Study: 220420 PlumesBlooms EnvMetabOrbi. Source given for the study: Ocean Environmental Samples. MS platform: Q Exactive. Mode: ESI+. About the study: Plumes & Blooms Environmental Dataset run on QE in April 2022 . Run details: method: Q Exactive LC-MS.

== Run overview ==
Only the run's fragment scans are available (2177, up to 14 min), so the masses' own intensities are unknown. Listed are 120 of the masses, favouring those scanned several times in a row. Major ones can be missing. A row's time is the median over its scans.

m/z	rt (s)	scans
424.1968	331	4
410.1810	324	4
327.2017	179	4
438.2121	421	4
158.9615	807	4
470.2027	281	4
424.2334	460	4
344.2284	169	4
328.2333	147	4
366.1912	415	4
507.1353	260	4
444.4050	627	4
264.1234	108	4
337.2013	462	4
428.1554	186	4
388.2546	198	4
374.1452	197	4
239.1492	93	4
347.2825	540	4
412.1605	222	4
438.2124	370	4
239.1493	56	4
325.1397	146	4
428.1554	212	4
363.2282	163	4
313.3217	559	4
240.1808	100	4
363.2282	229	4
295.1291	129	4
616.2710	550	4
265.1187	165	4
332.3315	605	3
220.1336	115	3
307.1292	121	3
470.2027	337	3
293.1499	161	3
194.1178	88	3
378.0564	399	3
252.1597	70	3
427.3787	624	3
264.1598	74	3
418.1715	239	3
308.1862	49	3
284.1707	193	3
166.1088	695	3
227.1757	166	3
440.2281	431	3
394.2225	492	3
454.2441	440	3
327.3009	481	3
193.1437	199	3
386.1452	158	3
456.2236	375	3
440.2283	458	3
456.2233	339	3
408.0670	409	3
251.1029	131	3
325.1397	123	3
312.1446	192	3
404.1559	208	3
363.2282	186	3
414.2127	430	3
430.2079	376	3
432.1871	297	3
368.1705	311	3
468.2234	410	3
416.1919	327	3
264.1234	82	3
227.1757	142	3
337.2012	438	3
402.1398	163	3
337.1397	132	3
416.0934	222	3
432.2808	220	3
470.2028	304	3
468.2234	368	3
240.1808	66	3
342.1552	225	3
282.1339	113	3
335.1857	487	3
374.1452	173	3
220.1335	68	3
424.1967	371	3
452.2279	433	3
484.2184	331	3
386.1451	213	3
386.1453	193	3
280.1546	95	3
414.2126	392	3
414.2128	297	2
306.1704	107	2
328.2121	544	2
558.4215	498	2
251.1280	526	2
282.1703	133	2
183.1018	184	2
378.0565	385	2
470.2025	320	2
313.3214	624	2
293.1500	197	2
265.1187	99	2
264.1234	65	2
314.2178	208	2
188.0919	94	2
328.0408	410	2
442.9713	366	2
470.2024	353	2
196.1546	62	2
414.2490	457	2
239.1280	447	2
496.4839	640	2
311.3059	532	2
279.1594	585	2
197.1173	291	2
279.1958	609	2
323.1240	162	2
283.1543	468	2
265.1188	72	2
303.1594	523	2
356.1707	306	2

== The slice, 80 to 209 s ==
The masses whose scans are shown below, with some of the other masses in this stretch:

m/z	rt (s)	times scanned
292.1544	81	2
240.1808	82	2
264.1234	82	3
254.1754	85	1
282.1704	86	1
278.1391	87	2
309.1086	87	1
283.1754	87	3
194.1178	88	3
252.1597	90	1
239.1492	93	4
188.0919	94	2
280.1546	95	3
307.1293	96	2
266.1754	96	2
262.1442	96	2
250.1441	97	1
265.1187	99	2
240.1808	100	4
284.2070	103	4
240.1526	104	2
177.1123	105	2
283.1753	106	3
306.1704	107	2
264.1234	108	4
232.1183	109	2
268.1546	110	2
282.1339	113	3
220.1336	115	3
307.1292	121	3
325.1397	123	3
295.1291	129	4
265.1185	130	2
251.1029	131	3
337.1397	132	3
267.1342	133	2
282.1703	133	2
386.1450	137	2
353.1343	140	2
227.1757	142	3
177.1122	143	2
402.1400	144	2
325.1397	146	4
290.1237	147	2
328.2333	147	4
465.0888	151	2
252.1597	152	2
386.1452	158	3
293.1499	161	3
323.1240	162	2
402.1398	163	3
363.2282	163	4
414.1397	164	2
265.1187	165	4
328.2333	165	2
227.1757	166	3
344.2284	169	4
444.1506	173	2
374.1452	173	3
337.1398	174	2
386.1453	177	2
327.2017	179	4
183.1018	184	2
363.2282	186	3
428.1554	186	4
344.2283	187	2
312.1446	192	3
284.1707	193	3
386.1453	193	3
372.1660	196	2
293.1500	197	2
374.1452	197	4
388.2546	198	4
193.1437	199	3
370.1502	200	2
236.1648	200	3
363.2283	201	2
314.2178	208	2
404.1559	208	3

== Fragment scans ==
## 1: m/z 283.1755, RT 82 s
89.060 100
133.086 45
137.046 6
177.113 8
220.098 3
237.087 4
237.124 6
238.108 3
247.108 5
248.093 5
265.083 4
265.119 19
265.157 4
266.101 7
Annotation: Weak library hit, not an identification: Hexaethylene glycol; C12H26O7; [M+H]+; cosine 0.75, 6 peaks. Formula candidates: C12H27O7+, score 0.20. By mass alone: 137.046 C5H5N4O+, 133.086 C6H13O3+, 89.060 C4H9O2+.

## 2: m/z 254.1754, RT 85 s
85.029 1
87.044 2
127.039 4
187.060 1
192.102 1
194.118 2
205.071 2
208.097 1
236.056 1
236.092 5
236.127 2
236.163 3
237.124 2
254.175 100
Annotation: Ion formula C14H24NO3+; adduct and structure open. Another ion of the same compound would help confirm this.

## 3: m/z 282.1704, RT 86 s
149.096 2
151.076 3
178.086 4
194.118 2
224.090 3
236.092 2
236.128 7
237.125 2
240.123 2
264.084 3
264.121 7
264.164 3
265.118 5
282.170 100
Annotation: Likely formula C15H23NO4 ([M+H]+, ion C15H24NO4+).

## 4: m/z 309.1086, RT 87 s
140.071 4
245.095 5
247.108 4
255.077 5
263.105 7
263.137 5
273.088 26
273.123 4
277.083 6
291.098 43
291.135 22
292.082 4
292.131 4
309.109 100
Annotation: Likely formula C14H16N2O6 ([M+H]+, ion C14H17N2O6+).

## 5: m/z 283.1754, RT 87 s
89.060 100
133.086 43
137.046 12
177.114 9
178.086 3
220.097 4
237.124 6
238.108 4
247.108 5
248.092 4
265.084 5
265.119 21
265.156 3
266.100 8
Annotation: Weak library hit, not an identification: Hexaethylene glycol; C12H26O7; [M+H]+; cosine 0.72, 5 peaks. Formula candidates: C12H27O7+, score 0.13. By mass alone: 137.046 C5H5N4O+, 133.086 C6H13O3+, 89.060 C4H9O2+.

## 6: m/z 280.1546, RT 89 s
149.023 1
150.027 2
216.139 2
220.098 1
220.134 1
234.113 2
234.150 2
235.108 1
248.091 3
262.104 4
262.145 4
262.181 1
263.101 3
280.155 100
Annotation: Tentative composition C15H22NO4+.

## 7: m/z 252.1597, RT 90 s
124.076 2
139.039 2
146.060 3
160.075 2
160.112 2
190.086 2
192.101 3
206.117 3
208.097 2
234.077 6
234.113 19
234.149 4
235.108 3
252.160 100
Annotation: Tentative composition C14H22NO3+.

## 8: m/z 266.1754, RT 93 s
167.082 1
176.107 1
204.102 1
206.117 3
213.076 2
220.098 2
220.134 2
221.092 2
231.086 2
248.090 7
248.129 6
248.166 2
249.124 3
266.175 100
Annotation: Ion formula C15H24NO3+; adduct and structure open.

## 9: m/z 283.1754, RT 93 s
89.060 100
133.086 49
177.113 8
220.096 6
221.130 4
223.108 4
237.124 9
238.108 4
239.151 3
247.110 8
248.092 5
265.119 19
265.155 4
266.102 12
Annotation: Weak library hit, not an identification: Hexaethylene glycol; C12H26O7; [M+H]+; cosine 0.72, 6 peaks. Formula candidates: C12H27O7+, score 0.12. By mass alone: 133.086 C6H13O3+, 89.060 C4H9O2+.

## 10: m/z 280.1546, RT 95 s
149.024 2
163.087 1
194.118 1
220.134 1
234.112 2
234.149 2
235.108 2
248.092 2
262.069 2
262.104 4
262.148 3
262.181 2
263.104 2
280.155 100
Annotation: Tentative composition C15H22NO4+.

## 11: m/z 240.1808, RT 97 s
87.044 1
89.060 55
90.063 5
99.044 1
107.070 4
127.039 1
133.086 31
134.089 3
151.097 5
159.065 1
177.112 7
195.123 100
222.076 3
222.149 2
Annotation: Likely 3,6,9,12-Tetraoxatetradecan-1-ol, CCOCCOCCOCCOCCO (C10H22O5, [M+NH4]+). Likely class: Organooxygen compounds.
Candidates for C10H22O5 [M+NH4]+, with the chance of each: 73% 3,6,9,12-Tetraoxatetradecan-1-ol, CCOCCOCCOCCOCCO; 27% something else

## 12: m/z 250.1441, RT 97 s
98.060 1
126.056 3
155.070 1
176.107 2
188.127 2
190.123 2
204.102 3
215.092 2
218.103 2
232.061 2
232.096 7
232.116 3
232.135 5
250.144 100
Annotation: Tentative composition C14H20NO3+.

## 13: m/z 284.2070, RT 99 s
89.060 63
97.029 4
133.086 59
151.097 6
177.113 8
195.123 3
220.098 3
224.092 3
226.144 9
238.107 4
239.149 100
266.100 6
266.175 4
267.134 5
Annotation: Tentatively 3,6,9,12,15-Pentaoxaheptadecan-1-ol, CCOCCOCCOCCOCCOCCO (C12H26O6, [M+NH4]+). Likely class: Organooxygen compounds.
Candidates for C12H26O6 [M+NH4]+, with the chance of each: 52% 3,6,9,12,15-Pentaoxaheptadecan-1-ol, CCOCCOCCOCCOCCOCCO; 48% something else

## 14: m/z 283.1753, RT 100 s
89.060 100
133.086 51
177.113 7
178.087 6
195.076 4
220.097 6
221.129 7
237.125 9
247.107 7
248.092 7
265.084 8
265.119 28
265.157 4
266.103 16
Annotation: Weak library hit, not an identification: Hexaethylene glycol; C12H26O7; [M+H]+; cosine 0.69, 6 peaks. Formula candidates: C12H27O7+, score 0.11. By mass alone: 133.086 C6H13O3+, 89.060 C4H9O2+.

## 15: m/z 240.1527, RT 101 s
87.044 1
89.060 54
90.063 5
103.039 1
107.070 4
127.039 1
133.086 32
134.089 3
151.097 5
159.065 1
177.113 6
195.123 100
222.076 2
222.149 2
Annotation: Likely pentaethylene glycol, OCCOCCOCCOCCOCCO (C10H22O6, [M+H]+). The selected precursor is its M+1 isotope peak.

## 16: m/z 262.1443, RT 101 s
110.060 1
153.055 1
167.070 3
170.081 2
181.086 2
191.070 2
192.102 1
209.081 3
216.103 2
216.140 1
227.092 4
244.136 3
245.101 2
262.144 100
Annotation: Tentative composition C15H20NO3+.

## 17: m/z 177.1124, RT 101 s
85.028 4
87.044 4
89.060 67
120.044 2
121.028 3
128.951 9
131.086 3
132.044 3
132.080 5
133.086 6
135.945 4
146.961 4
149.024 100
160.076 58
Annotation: Ion formula C8H17O4+; adduct and structure open.

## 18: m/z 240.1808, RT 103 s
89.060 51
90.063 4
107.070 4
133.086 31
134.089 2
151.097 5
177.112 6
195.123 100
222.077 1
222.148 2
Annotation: Likely 3,6,9,12-Tetraoxatetradecan-1-ol, CCOCCOCCOCCOCCO (C10H22O5, [M+NH4]+). Likely class: Organooxygen compounds.
Candidates for C10H22O5 [M+NH4]+, with the chance of each: 73% 3,6,9,12-Tetraoxatetradecan-1-ol, CCOCCOCCOCCOCCO; 27% something else

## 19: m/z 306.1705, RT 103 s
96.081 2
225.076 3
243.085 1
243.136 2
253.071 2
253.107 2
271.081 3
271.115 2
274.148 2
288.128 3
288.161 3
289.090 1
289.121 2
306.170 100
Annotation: Ion formula C17H24NO4+; adduct and structure open.

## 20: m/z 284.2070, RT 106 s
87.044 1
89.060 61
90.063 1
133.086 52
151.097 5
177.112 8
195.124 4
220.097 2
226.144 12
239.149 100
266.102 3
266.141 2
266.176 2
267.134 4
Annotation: Fragments: 239.149 C10H23O6+, 151.097 C6H15O4+, 133.086 C6H13O3+, 89.060 C4H9O2+. Tentatively 3,6,9,12,15-Pentaoxaheptadecan-1-ol, CCOCCOCCOCCOCCOCCO (C12H26O6, [M+NH4]+). Likely class: Organooxygen compounds.
Candidates for C12H26O6 [M+NH4]+, with the chance of each: 54% 3,6,9,12,15-Pentaoxaheptadecan-1-ol, CCOCCOCCOCCOCCOCCO; 46% something else

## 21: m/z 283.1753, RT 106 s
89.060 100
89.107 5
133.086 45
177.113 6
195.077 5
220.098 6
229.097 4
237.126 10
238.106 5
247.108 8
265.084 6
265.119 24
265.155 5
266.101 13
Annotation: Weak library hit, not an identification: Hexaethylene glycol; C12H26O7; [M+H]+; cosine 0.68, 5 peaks. Formula candidates: C12H27O7+, score 0.23. By mass alone: 133.086 C6H13O3+, 89.107 C4H13N2+, 89.060 C4H9O2+.

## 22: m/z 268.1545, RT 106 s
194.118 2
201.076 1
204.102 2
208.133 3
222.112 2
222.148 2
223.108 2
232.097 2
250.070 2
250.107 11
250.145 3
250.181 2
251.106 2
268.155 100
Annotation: Ion formula C14H22NO4+; adduct and structure open.

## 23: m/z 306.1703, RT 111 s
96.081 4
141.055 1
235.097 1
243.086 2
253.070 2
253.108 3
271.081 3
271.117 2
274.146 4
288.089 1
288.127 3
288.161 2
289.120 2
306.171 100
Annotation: Assigned ions: 141.055 C7H9O3+, 96.081 C6H10N+. Likely formula C17H23NO4 ([M+H]+, ion C17H24NO4+).

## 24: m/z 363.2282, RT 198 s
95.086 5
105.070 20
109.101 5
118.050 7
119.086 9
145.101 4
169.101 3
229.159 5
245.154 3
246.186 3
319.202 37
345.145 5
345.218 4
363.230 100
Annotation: Tentative composition C20H31N2O4+.

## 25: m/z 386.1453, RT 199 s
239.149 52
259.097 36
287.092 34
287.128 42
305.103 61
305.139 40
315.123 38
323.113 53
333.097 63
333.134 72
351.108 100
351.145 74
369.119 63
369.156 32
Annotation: Likely formula C17H20O9 ([M+NH4]+, ion C17H24NO9+).

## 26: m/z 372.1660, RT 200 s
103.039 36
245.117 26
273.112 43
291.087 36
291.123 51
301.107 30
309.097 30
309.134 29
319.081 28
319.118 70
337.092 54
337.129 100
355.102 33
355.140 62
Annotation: Likely formula C17H22O8 ([M+NH4]+, ion C17H26NO8+).

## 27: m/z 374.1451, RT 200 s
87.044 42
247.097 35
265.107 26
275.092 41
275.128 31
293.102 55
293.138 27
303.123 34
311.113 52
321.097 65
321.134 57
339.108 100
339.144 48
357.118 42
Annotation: Likely formula C16H20O9 ([M+NH4]+, ion C16H24NO9+).

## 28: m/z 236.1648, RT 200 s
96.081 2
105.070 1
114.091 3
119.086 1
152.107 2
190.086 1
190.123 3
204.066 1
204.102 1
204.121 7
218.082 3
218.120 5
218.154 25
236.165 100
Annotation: Peaks explained: 218.154 C14H20NO+, 190.123 C12H16NO+, 152.107 C9H14NO+, 114.091 C6H12NO+, 105.070 C8H9+, 96.081 C6H10N+. Ion formula C14H22NO2+; adduct and structure open.

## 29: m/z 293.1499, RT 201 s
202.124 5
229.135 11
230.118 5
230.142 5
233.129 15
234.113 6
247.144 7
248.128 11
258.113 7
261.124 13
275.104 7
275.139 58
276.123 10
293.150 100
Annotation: Ion formula C15H21N2O4+; adduct and structure open.

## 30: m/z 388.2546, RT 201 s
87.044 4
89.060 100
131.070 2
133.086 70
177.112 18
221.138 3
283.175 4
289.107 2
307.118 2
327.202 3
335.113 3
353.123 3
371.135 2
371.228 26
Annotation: Fragment formulas: 371.228 C16H35O9+, 133.086 C6H13O3+, 89.060 C4H9O2+. [M+NH4]+ of C16H34O9: Octaethylene glycol, OCCOCCOCCOCCOCCOCCOCCOCCO. Likely class: Organooxygen compounds.
Candidates for C16H34O9 [M+NH4]+, with the chance of each: 91% Octaethylene glycol, OCCOCCOCCOCCOCCOCCOCCOCCO; 9% something else

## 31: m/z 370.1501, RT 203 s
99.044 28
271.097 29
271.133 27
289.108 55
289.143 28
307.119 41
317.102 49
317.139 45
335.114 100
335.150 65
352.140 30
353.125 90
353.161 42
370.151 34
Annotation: Ion formula C17H24NO8+; adduct and structure open.

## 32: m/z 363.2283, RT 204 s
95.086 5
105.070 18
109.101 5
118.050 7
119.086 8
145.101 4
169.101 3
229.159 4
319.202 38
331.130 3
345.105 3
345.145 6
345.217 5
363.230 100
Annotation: Fragments: 345.217 C20H29N2O3+, 319.202 C18H27N2O3+, 119.086 C9H11+, 118.050 C4H8NO3+, 109.101 C8H13+, 105.070 C8H9+. Ion formula C20H31N2O4+; adduct and structure open.

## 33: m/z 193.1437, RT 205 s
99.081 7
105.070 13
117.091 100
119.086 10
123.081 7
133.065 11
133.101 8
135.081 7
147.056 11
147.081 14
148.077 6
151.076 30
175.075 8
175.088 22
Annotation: Likely formula C9H20O4 ([M+H]+, ion C9H21O4+).

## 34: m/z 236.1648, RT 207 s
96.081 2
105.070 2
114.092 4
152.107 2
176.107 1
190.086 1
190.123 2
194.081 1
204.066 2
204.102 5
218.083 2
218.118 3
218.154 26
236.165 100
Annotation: Peaks explained: 218.154 C14H20NO+, 190.123 C12H16NO+, 114.092 C6H12NO+. Ion formula C14H22NO2+; adduct and structure open.

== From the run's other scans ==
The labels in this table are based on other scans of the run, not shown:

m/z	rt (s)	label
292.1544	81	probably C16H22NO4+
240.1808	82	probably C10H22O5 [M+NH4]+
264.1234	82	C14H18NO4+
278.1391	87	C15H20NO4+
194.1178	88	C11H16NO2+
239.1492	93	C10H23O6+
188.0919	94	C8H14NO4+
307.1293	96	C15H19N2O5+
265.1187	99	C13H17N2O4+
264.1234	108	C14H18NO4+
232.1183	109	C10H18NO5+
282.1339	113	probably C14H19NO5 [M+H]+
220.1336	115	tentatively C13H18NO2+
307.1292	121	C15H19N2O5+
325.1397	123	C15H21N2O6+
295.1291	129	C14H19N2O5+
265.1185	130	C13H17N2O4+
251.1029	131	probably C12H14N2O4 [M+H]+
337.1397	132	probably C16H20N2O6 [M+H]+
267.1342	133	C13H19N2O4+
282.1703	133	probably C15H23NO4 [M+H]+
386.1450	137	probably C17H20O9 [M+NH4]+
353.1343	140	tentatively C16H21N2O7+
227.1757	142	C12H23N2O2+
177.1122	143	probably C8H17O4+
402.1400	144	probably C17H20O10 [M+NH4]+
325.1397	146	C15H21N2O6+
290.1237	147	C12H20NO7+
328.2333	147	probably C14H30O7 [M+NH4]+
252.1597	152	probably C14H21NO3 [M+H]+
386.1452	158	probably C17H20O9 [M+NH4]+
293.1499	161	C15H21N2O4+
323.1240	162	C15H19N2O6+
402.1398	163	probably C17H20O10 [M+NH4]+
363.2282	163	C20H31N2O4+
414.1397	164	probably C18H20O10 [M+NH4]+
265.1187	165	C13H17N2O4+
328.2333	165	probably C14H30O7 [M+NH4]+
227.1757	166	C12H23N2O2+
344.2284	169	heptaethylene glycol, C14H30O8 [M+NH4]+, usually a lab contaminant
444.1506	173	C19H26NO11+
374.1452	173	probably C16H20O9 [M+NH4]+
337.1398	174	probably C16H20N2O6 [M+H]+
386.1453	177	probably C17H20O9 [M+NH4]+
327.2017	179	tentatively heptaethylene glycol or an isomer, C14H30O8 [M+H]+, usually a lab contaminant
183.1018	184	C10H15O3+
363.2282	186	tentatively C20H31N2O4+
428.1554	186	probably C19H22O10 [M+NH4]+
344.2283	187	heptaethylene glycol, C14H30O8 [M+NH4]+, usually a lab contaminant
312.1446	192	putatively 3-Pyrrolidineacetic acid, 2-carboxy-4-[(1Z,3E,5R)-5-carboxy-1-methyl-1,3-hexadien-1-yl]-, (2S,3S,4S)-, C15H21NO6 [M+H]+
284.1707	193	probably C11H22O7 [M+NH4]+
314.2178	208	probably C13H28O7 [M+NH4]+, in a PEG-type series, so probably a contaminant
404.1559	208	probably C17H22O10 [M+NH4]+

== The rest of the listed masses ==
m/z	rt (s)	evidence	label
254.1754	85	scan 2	probably C14H24NO3+
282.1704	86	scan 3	probably C15H23NO4 [M+H]+
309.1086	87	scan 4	probably C14H16N2O6 [M+H]+
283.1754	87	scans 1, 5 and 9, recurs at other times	no label (perhaps background, or a peak's tail)
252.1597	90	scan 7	tentatively C14H22NO3+
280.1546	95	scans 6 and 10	tentatively C15H22NO4+
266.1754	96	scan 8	probably C15H24NO3+
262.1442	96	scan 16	tentatively C15H20NO3+
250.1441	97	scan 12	tentatively C14H20NO3+
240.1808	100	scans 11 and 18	likely 3,6,9,12-Tetraoxatetradecan-1-ol, C10H22O5 [M+NH4]+, usually a lab contaminant
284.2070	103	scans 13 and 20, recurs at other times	tentatively 3,6,9,12,15-Pentaoxaheptadecan-1-ol, C12H26O6 [M+NH4]+, usually a lab contaminant (perhaps background, or a peak's tail)
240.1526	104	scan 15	perhaps an isotope peak of C10H23O6+
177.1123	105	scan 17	probably C8H17O4+
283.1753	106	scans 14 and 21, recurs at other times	no label (perhaps background, or a peak's tail)
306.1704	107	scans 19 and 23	probably C17H23NO4 [M+H]+
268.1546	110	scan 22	probably C14H22NO4+
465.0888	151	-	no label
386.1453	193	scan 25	probably C17H20O9 [M+NH4]+
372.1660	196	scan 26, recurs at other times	probably C17H22O8 [M+NH4]+ (perhaps background, or a peak's tail)
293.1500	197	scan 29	C15H21N2O4+
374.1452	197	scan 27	probably C16H20O9 [M+NH4]+
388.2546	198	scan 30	Octaethylene glycol, C16H34O9 [M+NH4]+, usually a lab contaminant
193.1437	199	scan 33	probably C9H20O4 [M+H]+
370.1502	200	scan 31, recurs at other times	C17H24NO8+ (perhaps background, or a peak's tail)
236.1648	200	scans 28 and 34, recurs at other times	C14H22NO2+ (perhaps background, or a peak's tail)
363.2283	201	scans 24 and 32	tentatively C20H31N2O4+